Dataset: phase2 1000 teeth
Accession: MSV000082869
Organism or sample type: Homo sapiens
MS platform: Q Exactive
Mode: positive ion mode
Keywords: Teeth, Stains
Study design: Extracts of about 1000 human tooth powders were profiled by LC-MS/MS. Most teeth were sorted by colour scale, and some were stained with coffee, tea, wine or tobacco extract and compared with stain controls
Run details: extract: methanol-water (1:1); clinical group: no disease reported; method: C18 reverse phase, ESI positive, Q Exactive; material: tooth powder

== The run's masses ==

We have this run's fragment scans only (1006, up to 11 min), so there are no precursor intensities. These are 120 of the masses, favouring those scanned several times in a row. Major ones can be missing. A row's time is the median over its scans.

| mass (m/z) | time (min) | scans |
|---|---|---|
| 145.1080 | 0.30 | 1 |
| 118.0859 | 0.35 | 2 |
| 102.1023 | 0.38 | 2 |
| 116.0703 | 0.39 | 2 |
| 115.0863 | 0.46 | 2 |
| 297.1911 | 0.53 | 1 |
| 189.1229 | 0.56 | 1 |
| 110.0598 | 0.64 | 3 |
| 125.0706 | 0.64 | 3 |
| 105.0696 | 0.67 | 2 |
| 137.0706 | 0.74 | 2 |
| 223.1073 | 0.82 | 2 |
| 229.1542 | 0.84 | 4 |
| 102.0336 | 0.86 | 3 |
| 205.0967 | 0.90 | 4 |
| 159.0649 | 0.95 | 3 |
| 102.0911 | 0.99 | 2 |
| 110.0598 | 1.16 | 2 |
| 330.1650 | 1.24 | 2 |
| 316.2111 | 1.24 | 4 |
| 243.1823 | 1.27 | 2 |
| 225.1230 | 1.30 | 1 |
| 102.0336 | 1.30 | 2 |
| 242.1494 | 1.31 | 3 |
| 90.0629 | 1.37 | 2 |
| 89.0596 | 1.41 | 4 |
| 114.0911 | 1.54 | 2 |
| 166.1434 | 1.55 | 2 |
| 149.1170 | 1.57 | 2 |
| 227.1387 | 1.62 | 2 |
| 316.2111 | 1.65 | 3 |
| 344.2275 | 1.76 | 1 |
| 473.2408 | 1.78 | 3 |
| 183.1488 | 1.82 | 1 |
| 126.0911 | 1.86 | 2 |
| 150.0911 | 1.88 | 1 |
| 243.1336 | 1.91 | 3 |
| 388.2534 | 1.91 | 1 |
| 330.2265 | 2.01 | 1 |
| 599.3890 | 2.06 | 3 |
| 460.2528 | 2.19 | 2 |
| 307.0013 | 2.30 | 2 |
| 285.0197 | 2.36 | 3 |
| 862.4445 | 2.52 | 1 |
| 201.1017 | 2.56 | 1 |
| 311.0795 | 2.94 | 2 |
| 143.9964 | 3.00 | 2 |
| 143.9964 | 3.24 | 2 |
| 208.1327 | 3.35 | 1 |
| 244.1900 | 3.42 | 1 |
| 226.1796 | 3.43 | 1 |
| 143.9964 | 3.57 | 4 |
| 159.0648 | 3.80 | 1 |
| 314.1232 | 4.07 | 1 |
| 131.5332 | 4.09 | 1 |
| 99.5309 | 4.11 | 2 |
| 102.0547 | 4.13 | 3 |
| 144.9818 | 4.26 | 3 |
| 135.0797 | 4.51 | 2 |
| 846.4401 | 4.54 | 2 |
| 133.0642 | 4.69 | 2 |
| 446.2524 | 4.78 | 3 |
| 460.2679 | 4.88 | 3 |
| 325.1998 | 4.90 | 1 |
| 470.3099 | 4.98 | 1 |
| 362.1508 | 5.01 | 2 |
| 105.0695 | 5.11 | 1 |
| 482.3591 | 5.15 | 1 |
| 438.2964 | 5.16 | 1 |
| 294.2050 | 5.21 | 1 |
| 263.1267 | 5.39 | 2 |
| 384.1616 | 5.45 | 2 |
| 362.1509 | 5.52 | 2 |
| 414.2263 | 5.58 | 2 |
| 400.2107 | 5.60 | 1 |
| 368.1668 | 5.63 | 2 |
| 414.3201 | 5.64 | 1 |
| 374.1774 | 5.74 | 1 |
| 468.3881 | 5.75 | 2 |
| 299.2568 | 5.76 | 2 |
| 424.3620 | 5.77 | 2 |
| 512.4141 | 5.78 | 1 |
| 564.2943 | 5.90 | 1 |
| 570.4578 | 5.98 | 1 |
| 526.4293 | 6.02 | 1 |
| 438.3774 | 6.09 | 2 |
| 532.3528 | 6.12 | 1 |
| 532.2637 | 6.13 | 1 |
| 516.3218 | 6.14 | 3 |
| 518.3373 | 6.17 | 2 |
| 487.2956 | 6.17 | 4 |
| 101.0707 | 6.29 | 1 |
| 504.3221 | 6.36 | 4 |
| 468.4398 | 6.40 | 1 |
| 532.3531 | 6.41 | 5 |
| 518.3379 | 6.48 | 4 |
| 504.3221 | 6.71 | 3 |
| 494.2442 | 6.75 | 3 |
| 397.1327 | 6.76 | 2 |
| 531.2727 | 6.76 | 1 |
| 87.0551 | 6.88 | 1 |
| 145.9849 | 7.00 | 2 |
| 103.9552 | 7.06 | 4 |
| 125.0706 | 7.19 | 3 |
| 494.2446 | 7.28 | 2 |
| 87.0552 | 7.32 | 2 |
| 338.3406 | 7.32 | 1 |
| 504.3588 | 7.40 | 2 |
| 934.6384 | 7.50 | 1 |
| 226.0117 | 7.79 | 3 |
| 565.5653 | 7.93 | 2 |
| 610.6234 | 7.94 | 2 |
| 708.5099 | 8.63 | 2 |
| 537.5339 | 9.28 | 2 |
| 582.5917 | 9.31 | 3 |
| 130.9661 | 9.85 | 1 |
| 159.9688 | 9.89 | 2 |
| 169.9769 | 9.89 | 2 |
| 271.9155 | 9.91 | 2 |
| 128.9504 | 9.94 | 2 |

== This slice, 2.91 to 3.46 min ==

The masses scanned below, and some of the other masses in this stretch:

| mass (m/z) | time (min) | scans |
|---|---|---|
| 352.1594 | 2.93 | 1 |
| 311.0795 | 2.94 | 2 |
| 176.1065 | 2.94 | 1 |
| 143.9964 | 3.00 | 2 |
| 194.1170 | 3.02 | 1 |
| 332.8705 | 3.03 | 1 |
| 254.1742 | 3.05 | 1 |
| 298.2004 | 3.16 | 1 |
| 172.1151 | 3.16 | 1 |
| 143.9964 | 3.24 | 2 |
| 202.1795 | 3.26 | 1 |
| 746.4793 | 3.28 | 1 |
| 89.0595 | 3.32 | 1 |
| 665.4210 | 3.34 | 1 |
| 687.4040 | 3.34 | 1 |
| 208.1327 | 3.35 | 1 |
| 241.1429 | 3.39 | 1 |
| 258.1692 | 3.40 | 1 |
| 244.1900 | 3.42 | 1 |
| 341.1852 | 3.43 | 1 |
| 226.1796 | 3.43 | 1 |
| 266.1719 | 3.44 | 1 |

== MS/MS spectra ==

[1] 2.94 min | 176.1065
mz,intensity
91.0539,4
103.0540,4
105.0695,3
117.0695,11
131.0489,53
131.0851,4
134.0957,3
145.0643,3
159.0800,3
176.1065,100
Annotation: Composition C11H14NO+; not identified further.
Peak formulas, by exact mass:
  91.0539 C7H7+ (C4H7NO lost)
  103.0540 C8H7+ (C3H7NO lost)
  105.0695 C8H9+ (C3H5NO lost)
  117.0695 C9H9+ (C2H5NO lost)
  131.0489 C9H7O+ (C2H7N lost)
  131.0851 C10H11+ (CH3NO lost)
  134.0957 C9H12N+ (C2H2O lost)
  145.0643 C10H9O+ (CH5N lost)
  159.0800 C11H11O+ (NH3 lost)
  176.1065 C11H14NO+ precursor

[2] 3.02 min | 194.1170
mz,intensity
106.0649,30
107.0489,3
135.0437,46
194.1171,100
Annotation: Ion C11H16NO2+, likely [M+H]+ of C11H15NO2; structure open.
Ranked candidates for C11H15NO2 [M+H]+:
  2-phenyl-2-(propylamino)acetic acid, CCCNC(C(=O)O)c1ccccc1 (0.12)
  propan-2-yl 2-amino-2-phenylacetate, CC(C)OC(=O)C(N)c1ccccc1 (0.04)
  2-phenyl-2-(propan-2-ylamino)acetic acid, CC(C)NC(C(=O)O)c1ccccc1 (0.03)
  none of these (0.81)
Peak formulas, by exact mass:
  106.0649 C7H8N+ (C4H8O2 lost)
  107.0489 C7H7O+ (C4H9NO lost)
  135.0437 C8H7O2+ (C3H9N lost)
  194.1171 C11H16NO2+ precursor

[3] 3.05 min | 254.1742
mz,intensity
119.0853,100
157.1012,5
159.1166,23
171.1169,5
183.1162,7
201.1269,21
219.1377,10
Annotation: Ion C14H24NO3+, likely [M+NH4]+ of C14H20O3; structure open.
Peak formulas, by exact mass:
  119.0853 C9H11+ (C5H13NO3 lost)
  157.1012 C12H13+
  159.1166 C12H15+
  171.1169 C13H15+
  183.1162 C14H15+
  201.1269 C14H17O+ (2 H2O + NH3 lost)
  219.1377 C14H19O2+ (H2O + NH3 lost)

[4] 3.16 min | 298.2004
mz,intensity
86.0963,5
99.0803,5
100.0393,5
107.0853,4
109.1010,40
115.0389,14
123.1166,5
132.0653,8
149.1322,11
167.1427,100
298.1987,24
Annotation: Ion formula probably C16H28NO4+.
Peak formulas, by exact mass:
  86.0963 C5H12N+
  99.0803 C6H11O+ (C10H17NO3 lost)
  100.0393 C4H6NO2+ (C12H22O2 lost)
  107.0853 C8H11+ (C8H17NO4 lost)
  109.1010 C8H13+ (C8H15NO4 lost)
  115.0389 C5H7O3+ (C11H21NO lost)
  123.1166 C9H15+ (C7H13NO4 lost)
  132.0653 C5H10NO3+ (C11H18O lost)
  149.1322 C11H17+ (C5H11NO4 lost)
  167.1427 C11H19O+ (C5H9NO3 lost)
  298.1987 C16H28NO4+ precursor

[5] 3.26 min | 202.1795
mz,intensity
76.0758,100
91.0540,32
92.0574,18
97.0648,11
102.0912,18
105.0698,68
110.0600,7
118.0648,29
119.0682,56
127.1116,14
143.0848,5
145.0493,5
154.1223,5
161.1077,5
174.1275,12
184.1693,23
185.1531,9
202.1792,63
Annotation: Composition C11H24NO2+; not identified further.
Peak formulas, by exact mass:
  76.0758 C3H10NO+ (C8H14O lost)
  91.0540 C7H7+
  97.0648 C6H9O+
  102.0912 C5H12NO+ (C6H12O lost)
  105.0698 C8H9+
  127.1116 C8H15O+ (C3H9NO lost)
  154.1223 C9H16NO+
  184.1693 C11H22NO+ (H2O lost)
  185.1531 C11H21O2+ (NH3 lost)
  202.1792 C11H24NO2+ precursor

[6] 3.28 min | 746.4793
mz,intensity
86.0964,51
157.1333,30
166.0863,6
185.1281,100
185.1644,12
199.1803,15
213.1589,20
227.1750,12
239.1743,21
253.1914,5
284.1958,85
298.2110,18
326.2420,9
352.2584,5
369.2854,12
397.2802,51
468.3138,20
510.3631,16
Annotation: Ion C38H64N7O8+, likely [M+H]+ of C38H63N7O8; structure open. Class: Polypeptides.
Peak formulas, by exact mass:
  86.0964 C5H12N+
  157.1333 C8H17N2O+
  166.0863 C9H12NO2+
  185.1281 C9H17N2O2+
  185.1644 C10H21N2O+
  199.1803 C11H23N2O+
  213.1589 C11H21N2O2+
  227.1750 C12H23N2O2+
  239.1743 C13H23N2O2+
  253.1914 C14H25N2O2+
  284.1958 C14H26N3O3+
  298.2110 C15H28N3O3+
  352.2584 C19H34N3O3+
  369.2854 C19H37N4O3+
  468.3138 C18H42N7O7+
  510.3631 C26H48N5O5+

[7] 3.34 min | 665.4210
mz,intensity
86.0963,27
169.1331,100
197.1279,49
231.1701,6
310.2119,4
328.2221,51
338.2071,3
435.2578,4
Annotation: Ion C33H57N6O8+, likely [M+H]+ of C33H56N6O8; structure open. Class: Polypeptides.
Peak formulas, by exact mass:
  86.0963 C5H12N+
  169.1331 C9H17N2O+
  197.1279 C10H17N2O2+
  231.1701 C11H23N2O3+
  328.2221 C16H30N3O4+
  435.2578 C22H35N4O5+

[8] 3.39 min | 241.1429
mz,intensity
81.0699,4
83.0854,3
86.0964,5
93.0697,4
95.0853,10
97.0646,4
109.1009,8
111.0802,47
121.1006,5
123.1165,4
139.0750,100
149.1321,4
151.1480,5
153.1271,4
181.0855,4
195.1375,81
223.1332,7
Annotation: Composition C13H21O4+; not identified further.
Peak formulas, by exact mass:
  81.0699 C6H9+ (C7H12O4 lost)
  93.0697 C7H9+ (C6H12O4 lost)
  95.0853 C7H11+ (C6H10O4 lost)
  97.0646 C6H9O+ (C7H12O3 lost)
  109.1009 C8H13+ (C5H8O4 lost)
  111.0802 C7H11O+ (C6H10O3 lost)
  121.1006 C9H13+ (C4H8O4 lost)
  123.1165 C9H15+ (C4H6O4 lost)
  139.0750 C8H11O2+ (C5H10O2 lost)
  149.1321 C11H17+ (C2H4O4 lost)
  151.1480 C11H19+ (C2H2O4 lost)
  153.1271 C10H17O+ (C3H4O3 lost)
  181.0855 C10H13O3+ (C3H8O lost)
  195.1375 C12H19O2+ (CH2O2 lost)
  223.1332 C13H19O3+ (H2O lost)

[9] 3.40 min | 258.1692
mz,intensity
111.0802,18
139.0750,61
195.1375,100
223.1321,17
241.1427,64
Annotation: Composition C13H24NO4+; not identified further.
Peak formulas, by exact mass:
  111.0802 C7H11O+ (C6H13NO3 lost)
  139.0750 C8H11O2+ (C5H13NO2 lost)
  195.1375 C12H19O2+ (CH5NO2 lost)
  223.1321 C13H19O3+ (H2O + NH3 lost)
  241.1427 C13H21O4+ (NH3 lost)

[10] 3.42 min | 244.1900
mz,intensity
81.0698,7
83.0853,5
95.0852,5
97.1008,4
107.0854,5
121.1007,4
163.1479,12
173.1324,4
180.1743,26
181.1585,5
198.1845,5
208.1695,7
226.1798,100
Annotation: Ion C13H26NO3+, likely [M+H]+ of C13H25NO3; structure open. Class: Fatty Acyls.
Ranked candidates for C13H25NO3 [M+H]+:
  13-amino-13-oxotridecanoic acid, NC(=O)CCCCCCCCCCCC(=O)O (in silico) (0.21)
  none of these (0.79)
Peak formulas, by exact mass:
  81.0698 C6H9+ (C7H17NO3 lost)
  83.0853 C6H11+ (C7H15NO3 lost)
  95.0852 C7H11+ (C6H15NO3 lost)
  107.0854 C8H11+
  121.1007 C9H13+
  163.1479 C12H19+
  180.1743 C12H22N+ (CH2O2 + H2O lost)
  181.1585 C12H21O+ (CH5NO2 lost)
  198.1845 C12H24NO+ (CH2O2 lost)
  208.1695 C13H22NO+ (2 H2O lost)
  226.1798 C13H24NO2+ (H2O lost)

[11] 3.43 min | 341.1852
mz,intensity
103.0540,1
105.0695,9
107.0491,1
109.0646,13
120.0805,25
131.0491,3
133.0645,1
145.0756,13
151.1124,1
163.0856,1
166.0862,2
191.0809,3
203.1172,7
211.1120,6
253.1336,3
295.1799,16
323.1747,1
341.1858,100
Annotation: Ion C20H25N2O3+, likely [M+H]+ of C20H24N2O3; structure open.
Peak formulas, by exact mass:
  103.0540 C8H7+
  105.0695 C8H9+
  107.0491 C7H7O+
  109.0646 C7H9O+
  120.0805 C8H10N+
  131.0491 C9H7O+
  133.0645 C9H9O+
  145.0756 C9H9N2+ (C11H16O3 lost)
  151.1124 C10H15O+ (C10H10N2O2 lost)
  163.0856 C9H11N2O+ (C11H14O2 lost)
  166.0862 C9H12NO2+ (C11H13NO lost)
  191.0809 C10H11N2O2+ (C10H14O lost)
  203.1172 C12H15N2O+ (C8H10O2 lost)
  211.1120 C15H15O+ (C5H10N2O2 lost)
  253.1336 C16H17N2O+ (C4H8O2 lost)
  295.1799 C19H23N2O+ (CH2O2 lost)
  323.1747 C20H23N2O2+ (H2O lost)
  341.1858 C20H25N2O3+ precursor

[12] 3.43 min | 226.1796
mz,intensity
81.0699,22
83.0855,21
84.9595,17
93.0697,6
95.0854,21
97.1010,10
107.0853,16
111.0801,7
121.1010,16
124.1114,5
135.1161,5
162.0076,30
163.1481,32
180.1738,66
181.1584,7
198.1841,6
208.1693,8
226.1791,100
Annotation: Comes out with scan 10, and the two masses fit one molecule, C13H25NO3, as [M+H]+ there and [M+H-H2O]+ here. That would make the ion C13H24NO2+.
Peak formulas, by exact mass:
  81.0699 C6H9+ (C7H15NO2 lost)
  83.0855 C6H11+ (C7H13NO2 lost)
  93.0697 C7H9+ (C6H15NO2 lost)
  95.0854 C7H11+ (C6H13NO2 lost)
  97.1010 C7H13+ (C6H11NO2 lost)
  107.0853 C8H11+ (C5H13NO2 lost)
  111.0801 C7H11O+ (C6H13NO lost)
  121.1010 C9H13+ (C4H11NO2 lost)
  124.1114 C8H14N+ (C5H10O2 lost)
  135.1161 C10H15+ (C3H9NO2 lost)
  163.1481 C12H19+ (CH5NO2 lost)
  180.1738 C12H22N+ (CH2O2 lost)
  181.1584 C12H21O+ (CH3NO lost)
  198.1841 C12H24NO+ (CO lost)
  208.1693 C13H22NO+ (H2O lost)
  226.1791 C13H24NO2+ precursor

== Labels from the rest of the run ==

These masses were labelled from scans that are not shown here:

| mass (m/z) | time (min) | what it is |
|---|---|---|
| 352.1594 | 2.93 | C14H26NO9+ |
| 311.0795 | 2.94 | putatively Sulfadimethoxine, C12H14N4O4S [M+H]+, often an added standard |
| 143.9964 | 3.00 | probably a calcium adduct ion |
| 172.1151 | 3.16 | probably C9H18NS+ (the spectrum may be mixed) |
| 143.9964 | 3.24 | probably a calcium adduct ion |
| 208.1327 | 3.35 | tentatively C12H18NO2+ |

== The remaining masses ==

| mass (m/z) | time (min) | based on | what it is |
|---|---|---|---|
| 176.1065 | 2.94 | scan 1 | C11H14NO+ |
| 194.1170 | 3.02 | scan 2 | probably C11H15NO2 [M+H]+ |
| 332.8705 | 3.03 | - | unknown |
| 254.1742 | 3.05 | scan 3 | probably C14H20O3 [M+NH4]+ |
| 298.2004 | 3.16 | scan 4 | tentatively C16H28NO4+ |
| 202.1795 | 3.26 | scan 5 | C11H24NO2+ |
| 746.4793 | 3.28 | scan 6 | probably C38H63N7O8 [M+H]+ |
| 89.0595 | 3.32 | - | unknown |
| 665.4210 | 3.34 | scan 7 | probably C33H56N6O8 [M+H]+ |
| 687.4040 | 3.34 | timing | probably [M+Na]+ of the molecule that gives 665.4210 (C33H56N6O8) |
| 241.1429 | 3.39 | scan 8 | C13H21O4+ |
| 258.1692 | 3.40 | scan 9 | C13H24NO4+ |
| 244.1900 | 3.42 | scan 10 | probably C13H25NO3 [M+H]+ |
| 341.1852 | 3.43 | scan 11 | probably C20H24N2O3 [M+H]+ |
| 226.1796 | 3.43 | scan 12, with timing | probably [M+H-H2O]+ of the molecule that gives 244.1900 (C13H25NO3) |
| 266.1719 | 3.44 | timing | probably [M+Na]+ of the molecule that gives 244.1900 (C13H25NO3) |

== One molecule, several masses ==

- At 3.34 min, 2 masses probably come from one molecule, C33H56N6O8: 665.4210 [M+H]+ and 687.4040 [M+Na]+.
- At 3.42 min, 3 masses probably come from one molecule, C13H25NO3: 244.1900 [M+H]+, 266.1719 [M+Na]+ and 226.1796 [M+H-H2O]+.